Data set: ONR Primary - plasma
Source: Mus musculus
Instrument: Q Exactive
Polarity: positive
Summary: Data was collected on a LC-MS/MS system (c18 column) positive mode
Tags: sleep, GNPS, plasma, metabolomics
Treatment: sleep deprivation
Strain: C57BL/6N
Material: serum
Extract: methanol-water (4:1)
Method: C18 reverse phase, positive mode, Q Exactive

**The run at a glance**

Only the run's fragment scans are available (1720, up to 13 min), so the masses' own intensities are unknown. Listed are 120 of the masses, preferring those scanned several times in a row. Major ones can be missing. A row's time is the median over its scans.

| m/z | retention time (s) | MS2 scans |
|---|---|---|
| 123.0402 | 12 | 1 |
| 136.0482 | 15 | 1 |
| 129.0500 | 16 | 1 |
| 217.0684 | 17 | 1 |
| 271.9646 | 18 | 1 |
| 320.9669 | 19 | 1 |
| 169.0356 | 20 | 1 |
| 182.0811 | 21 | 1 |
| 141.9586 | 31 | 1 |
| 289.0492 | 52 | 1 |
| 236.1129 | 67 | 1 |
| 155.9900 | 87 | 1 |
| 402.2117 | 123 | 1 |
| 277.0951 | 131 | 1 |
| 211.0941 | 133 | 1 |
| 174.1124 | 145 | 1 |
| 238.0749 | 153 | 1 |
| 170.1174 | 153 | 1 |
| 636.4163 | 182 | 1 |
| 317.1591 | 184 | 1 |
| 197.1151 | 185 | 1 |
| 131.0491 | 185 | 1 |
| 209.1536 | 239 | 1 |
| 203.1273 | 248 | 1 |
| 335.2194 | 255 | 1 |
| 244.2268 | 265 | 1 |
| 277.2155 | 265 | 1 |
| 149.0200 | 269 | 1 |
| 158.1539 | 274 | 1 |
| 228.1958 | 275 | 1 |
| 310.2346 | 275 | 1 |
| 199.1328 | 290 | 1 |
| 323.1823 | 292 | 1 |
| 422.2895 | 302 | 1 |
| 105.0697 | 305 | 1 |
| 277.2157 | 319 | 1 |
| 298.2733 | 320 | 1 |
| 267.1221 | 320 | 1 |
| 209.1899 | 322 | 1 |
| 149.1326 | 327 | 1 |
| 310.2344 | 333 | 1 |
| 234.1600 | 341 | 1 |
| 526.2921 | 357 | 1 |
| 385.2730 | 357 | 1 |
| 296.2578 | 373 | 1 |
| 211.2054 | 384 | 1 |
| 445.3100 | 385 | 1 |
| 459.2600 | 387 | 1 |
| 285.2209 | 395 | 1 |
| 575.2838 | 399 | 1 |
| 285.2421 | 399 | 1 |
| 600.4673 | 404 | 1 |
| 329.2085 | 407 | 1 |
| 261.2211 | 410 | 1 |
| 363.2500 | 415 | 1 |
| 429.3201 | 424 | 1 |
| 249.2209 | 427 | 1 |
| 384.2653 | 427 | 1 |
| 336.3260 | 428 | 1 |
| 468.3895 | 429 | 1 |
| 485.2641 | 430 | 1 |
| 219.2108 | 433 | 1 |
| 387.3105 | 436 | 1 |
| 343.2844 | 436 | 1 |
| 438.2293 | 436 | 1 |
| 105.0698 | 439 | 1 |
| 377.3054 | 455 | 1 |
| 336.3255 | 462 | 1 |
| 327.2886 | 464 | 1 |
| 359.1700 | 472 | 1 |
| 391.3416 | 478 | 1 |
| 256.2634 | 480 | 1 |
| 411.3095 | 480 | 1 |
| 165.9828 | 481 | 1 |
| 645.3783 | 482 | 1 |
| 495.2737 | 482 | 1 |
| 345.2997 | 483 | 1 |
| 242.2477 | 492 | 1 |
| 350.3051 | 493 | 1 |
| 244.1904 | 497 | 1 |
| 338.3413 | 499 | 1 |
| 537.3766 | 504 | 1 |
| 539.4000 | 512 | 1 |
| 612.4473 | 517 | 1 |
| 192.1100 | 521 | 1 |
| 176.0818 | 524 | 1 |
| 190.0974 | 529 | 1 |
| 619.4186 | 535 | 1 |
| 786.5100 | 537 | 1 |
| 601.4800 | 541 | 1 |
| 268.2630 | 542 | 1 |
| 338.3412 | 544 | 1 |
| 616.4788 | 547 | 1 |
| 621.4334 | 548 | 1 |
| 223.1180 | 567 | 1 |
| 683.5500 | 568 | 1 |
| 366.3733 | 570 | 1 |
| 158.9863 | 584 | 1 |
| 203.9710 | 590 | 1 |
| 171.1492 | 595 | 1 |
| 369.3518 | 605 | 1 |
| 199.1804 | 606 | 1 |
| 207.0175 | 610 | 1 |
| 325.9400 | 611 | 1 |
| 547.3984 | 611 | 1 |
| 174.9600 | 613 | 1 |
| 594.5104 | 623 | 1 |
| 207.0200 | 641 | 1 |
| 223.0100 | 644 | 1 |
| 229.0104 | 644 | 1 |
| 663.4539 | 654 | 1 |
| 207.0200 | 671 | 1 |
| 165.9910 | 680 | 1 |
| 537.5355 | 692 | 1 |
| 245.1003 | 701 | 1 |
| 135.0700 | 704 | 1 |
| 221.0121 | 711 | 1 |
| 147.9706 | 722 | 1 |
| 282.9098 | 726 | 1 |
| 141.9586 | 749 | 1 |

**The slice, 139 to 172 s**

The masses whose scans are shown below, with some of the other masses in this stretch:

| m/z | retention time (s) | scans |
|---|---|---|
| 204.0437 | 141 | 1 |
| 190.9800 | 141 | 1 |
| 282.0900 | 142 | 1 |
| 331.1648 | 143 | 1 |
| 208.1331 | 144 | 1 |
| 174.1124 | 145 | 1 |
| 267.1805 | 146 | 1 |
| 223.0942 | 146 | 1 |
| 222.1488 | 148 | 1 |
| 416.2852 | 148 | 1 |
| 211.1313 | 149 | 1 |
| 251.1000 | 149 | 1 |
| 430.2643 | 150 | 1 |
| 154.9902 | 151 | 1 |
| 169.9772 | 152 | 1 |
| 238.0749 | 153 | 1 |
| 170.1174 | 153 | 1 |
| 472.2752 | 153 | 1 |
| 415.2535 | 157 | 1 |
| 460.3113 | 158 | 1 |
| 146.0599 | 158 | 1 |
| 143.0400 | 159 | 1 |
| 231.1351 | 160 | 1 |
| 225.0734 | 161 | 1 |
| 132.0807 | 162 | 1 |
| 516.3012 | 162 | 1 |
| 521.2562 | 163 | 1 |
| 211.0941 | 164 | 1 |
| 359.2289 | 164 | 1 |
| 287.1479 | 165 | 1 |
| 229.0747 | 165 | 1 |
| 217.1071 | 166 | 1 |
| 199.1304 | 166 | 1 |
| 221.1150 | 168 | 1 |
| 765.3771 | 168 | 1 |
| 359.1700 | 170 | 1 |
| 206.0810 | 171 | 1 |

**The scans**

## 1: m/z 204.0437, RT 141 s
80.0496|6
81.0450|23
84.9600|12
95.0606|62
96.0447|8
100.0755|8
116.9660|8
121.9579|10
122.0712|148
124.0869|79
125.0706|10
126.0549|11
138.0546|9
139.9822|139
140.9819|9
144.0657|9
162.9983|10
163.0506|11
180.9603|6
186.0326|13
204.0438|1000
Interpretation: Ion C6H10N3O3S+, likely [M+H]+ of C6H9N3O3S; structure open.
Peaks: 80.0496 C5H6N+; 81.0450 C4H5N2+; 95.0606 C5H7N2+; 96.0447 C5H6NO+; 100.0755 C5H10NO+; 122.0712 C6H8N3+ (loss of H2O3S); 124.0869 C6H10N3+ (loss of SO3); 125.0706 C6H9N2O+ (loss of HNO2S); 126.0549 C6H8NO2+ (loss of H2N2OS); 144.0657 C6H10NO3+ (loss of N2S); 186.0326 C6H8N3O2S+ (loss of H2O); 204.0438 C6H10N3O3S+ (precursor)
Chance of each structure for C6H9N3O3S [M+H]+: (4-amino-2-methylpyrimidin-5-yl)methanesulfonic acid, Cc1ncc(CS(=O)(=O)O)c(N)n1 0.06; (4,6-dimethylpyrimidin-2-yl)sulfamic acid, Cc1cc(C)nc(NS(=O)(=O)O)n1 0.06; other 0.88

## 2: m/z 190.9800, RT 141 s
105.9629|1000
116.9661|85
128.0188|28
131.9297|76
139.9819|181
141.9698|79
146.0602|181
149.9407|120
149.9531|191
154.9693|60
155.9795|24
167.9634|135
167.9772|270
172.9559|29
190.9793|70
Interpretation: Likely inorganic or metal-containing ion.

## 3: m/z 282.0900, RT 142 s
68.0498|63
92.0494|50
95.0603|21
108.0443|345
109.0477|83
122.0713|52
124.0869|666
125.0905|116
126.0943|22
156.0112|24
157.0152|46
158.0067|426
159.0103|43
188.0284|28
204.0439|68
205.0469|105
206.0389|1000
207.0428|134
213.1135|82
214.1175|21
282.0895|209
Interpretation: Low-mass fragments fit 124.0869 C6H10N3+, 122.0713 C6H8N3+, 108.0443 C6H6NO+, 92.0494 C6H6N+, 68.0498 C4H6N+.

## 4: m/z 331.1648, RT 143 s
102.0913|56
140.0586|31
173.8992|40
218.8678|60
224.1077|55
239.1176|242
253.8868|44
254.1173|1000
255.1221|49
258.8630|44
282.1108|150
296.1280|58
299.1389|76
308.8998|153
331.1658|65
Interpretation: Tentative composition C18H23N2O4+.
Peaks: 102.0913 C5H12NO+; 224.1077 C15H14NO+; 239.1176 C15H15N2O+ (loss of C3H8O3); 254.1173 C16H16NO2+ (loss of C2H7NO2); 296.1280 C18H18NO3+ (loss of H2O + NH3); 299.1389 C17H19N2O3+ (loss of CH4O); 331.1658 C18H23N2O4+ (precursor)

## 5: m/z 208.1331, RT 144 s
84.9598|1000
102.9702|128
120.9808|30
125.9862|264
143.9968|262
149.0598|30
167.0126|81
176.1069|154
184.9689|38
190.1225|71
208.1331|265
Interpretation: The ion is C12H18NO2+. A better scan would help confirm this. Much of the strong signal is not assigned to this ion.

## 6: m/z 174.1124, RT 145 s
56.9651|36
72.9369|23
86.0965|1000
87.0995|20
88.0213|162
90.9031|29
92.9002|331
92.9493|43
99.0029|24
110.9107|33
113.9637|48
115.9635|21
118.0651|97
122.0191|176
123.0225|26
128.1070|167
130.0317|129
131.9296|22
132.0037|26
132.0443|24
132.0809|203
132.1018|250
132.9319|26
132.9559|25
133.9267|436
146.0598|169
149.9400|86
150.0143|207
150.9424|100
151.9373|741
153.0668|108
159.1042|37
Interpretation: Tentatively N-acetyl-l-leucine, CC(=O)NC(CC(C)C)C(=O)O or a related isomer (C8H15NO3, [M+H]+).

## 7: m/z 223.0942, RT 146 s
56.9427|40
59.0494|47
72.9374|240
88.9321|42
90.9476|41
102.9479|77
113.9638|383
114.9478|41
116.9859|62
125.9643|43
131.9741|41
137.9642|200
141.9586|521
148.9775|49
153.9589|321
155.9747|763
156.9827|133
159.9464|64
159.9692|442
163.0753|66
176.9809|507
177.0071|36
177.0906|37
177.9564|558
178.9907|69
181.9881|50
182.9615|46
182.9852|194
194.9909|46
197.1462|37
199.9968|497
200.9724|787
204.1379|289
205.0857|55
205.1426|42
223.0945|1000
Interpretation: Likely inorganic or metal-containing ion.

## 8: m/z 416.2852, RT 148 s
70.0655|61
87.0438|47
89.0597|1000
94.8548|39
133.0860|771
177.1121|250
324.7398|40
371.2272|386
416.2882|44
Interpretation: Ion C18H42NO9+, likely [M+NH4]+ of C18H38O9; structure open. Likely class: Organooxygen compounds.
Peaks: 87.0438 C4H7O2+; 89.0597 C4H9O2+; 133.0860 C6H13O3+; 177.1121 C8H17O4+; 371.2272 C16H35O9+ (loss of C2H7N); 416.2882 C18H42NO9+ (precursor)
Chance of each structure for C18H38O9 [M+NH4]+: 3,6,9,12,15,18,21,24-octaoxahexacosan-1-ol, CCOCCOCCOCCOCCOCCOCCOCCOCCO 0.41; other 0.59

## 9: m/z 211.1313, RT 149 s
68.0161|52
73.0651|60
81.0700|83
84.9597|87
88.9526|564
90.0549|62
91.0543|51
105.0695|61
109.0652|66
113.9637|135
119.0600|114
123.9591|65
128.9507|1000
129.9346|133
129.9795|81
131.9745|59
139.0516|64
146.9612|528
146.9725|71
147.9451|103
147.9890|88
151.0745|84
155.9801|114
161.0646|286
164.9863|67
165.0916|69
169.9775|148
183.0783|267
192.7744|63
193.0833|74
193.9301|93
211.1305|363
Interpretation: Low-mass fragments fit 165.0916 C10H13O2+, 105.0695 C8H9+, 91.0543 C7H7+, 81.0700 C6H9+, 73.0651 C4H9O+.

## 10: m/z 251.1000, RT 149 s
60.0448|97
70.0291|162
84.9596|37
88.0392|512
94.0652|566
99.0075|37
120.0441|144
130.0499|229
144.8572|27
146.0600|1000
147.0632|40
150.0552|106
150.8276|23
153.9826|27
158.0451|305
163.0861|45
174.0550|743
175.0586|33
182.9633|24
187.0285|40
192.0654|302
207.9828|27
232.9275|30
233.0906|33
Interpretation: Ranked ion formulas (unconfirmed): C10H16N2NaO4+ 0.15. Low-mass fragments fit 130.0499 C5H8NO3+, 94.0652 C6H8N+, 88.0392 C3H6NO2+, 70.0291 C3H4NO+, 60.0448 C2H6NO+.

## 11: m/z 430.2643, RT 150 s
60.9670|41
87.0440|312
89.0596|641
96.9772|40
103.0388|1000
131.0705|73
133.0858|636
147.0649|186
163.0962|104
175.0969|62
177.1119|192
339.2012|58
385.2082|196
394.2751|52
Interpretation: [M+NH4]+ of C18H36O10; best candidate, uncertain: CCOC(=O)COCCOCCOCCOCCOCCOCCOCCO. Likely class: Carboxylic acids and derivatives.
Peaks: 87.0440 C4H7O2+; 89.0596 C4H9O2+; 103.0388 C4H7O3+; 131.0705 C6H11O3+; 133.0858 C6H13O3+; 147.0649 C6H11O4+; 163.0962 C7H15O4+; 175.0969 C8H15O4+; 177.1119 C8H17O4+; 339.2012 C15H31O8+ (loss of C3H9NO2); 385.2082 C16H33O10+ (loss of C2H7N)
Chance of each structure for C18H36O10 [M+NH4]+: CCOC(=O)COCCOCCOCCOCCOCCOCCOCCO 0.69; COC(=O)CCOCCOCCOCCOCCOCCOCCOCCO 0.05; other 0.26

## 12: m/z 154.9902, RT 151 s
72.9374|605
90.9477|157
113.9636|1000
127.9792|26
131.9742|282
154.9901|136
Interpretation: Likely inorganic or metal-containing ion.

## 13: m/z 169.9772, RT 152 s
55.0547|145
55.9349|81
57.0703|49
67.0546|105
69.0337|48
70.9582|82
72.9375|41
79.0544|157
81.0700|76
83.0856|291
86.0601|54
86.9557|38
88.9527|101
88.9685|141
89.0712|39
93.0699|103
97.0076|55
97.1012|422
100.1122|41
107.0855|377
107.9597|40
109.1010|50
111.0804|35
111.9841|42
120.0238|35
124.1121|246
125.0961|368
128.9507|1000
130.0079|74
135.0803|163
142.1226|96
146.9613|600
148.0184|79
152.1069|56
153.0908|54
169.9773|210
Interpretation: Probably not a sample metabolite as such: iron adduct ion, FeC4H6N2O2+. A better scan would help confirm this.

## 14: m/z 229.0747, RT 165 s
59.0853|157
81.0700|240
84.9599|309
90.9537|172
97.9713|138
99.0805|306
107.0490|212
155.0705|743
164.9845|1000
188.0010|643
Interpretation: Low-mass fragments fit 107.0490 C7H7O+, 99.0805 C6H11O+, 81.0700 C6H9+, 59.0853 C4H11+.

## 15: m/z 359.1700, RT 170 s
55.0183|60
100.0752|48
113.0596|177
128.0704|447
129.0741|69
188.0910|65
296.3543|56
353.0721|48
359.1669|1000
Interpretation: Low-mass fragments fit 128.0704 C6H10NO2+, 113.0596 C6H9O2+, 55.0183 C3H3O+.

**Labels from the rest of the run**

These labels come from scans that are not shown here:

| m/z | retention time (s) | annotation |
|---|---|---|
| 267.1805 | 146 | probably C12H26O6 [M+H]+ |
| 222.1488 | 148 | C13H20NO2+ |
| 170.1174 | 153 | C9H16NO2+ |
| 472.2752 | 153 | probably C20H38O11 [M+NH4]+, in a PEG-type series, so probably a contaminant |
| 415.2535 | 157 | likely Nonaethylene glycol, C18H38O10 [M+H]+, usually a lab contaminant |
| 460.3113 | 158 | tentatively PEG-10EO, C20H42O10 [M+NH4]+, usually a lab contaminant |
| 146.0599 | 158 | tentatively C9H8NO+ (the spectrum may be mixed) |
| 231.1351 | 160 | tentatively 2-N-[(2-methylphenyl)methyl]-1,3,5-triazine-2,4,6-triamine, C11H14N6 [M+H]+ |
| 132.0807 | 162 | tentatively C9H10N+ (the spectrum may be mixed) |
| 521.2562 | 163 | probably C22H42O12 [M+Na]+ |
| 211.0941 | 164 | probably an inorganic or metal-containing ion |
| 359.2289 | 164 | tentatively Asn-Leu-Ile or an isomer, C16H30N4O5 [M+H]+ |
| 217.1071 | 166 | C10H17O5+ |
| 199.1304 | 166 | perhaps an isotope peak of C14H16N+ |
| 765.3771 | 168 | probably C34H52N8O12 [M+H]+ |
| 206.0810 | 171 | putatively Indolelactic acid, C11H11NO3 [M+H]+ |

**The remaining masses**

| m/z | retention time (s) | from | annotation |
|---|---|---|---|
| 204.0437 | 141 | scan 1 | probably C6H9N3O3S [M+H]+ |
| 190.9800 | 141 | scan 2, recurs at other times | probably an inorganic or metal-containing ion (perhaps background, or a peak's tail) |
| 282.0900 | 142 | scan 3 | unassigned |
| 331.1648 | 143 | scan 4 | tentatively C18H23N2O4+ |
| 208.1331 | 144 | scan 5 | probably C12H18NO2+ (the spectrum may be mixed) |
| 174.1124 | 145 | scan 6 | tentatively N-acetyl-l-leucine or an isomer, C8H15NO3 [M+H]+ |
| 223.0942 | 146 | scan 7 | probably an inorganic or metal-containing ion |
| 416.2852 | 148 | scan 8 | probably C18H38O9 [M+NH4]+ |
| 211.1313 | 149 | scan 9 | unassigned |
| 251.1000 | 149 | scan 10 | unassigned |
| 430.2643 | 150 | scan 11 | tentatively CCOC(=O)COCCOCCOCCOCCOCCOCCOCCO, C18H36O10 [M+NH4]+, usually a lab contaminant |
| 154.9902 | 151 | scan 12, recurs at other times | probably an inorganic or metal-containing ion (perhaps background, or a peak's tail) |
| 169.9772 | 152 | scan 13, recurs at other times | probably an iron adduct ion (perhaps background, or a peak's tail) |
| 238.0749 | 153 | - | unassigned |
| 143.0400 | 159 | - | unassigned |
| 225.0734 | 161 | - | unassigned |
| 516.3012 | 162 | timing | probably [M+NH4]+ of the molecule that gives 521.2562 (C22H42O12) |
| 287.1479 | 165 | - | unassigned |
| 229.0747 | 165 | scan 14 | unassigned |
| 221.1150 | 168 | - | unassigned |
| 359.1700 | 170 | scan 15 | unassigned |

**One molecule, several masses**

- At 163 s, 2 masses probably come from one molecule, C22H42O12: 521.2562 [M+Na]+ and 516.3012 [M+NH4]+.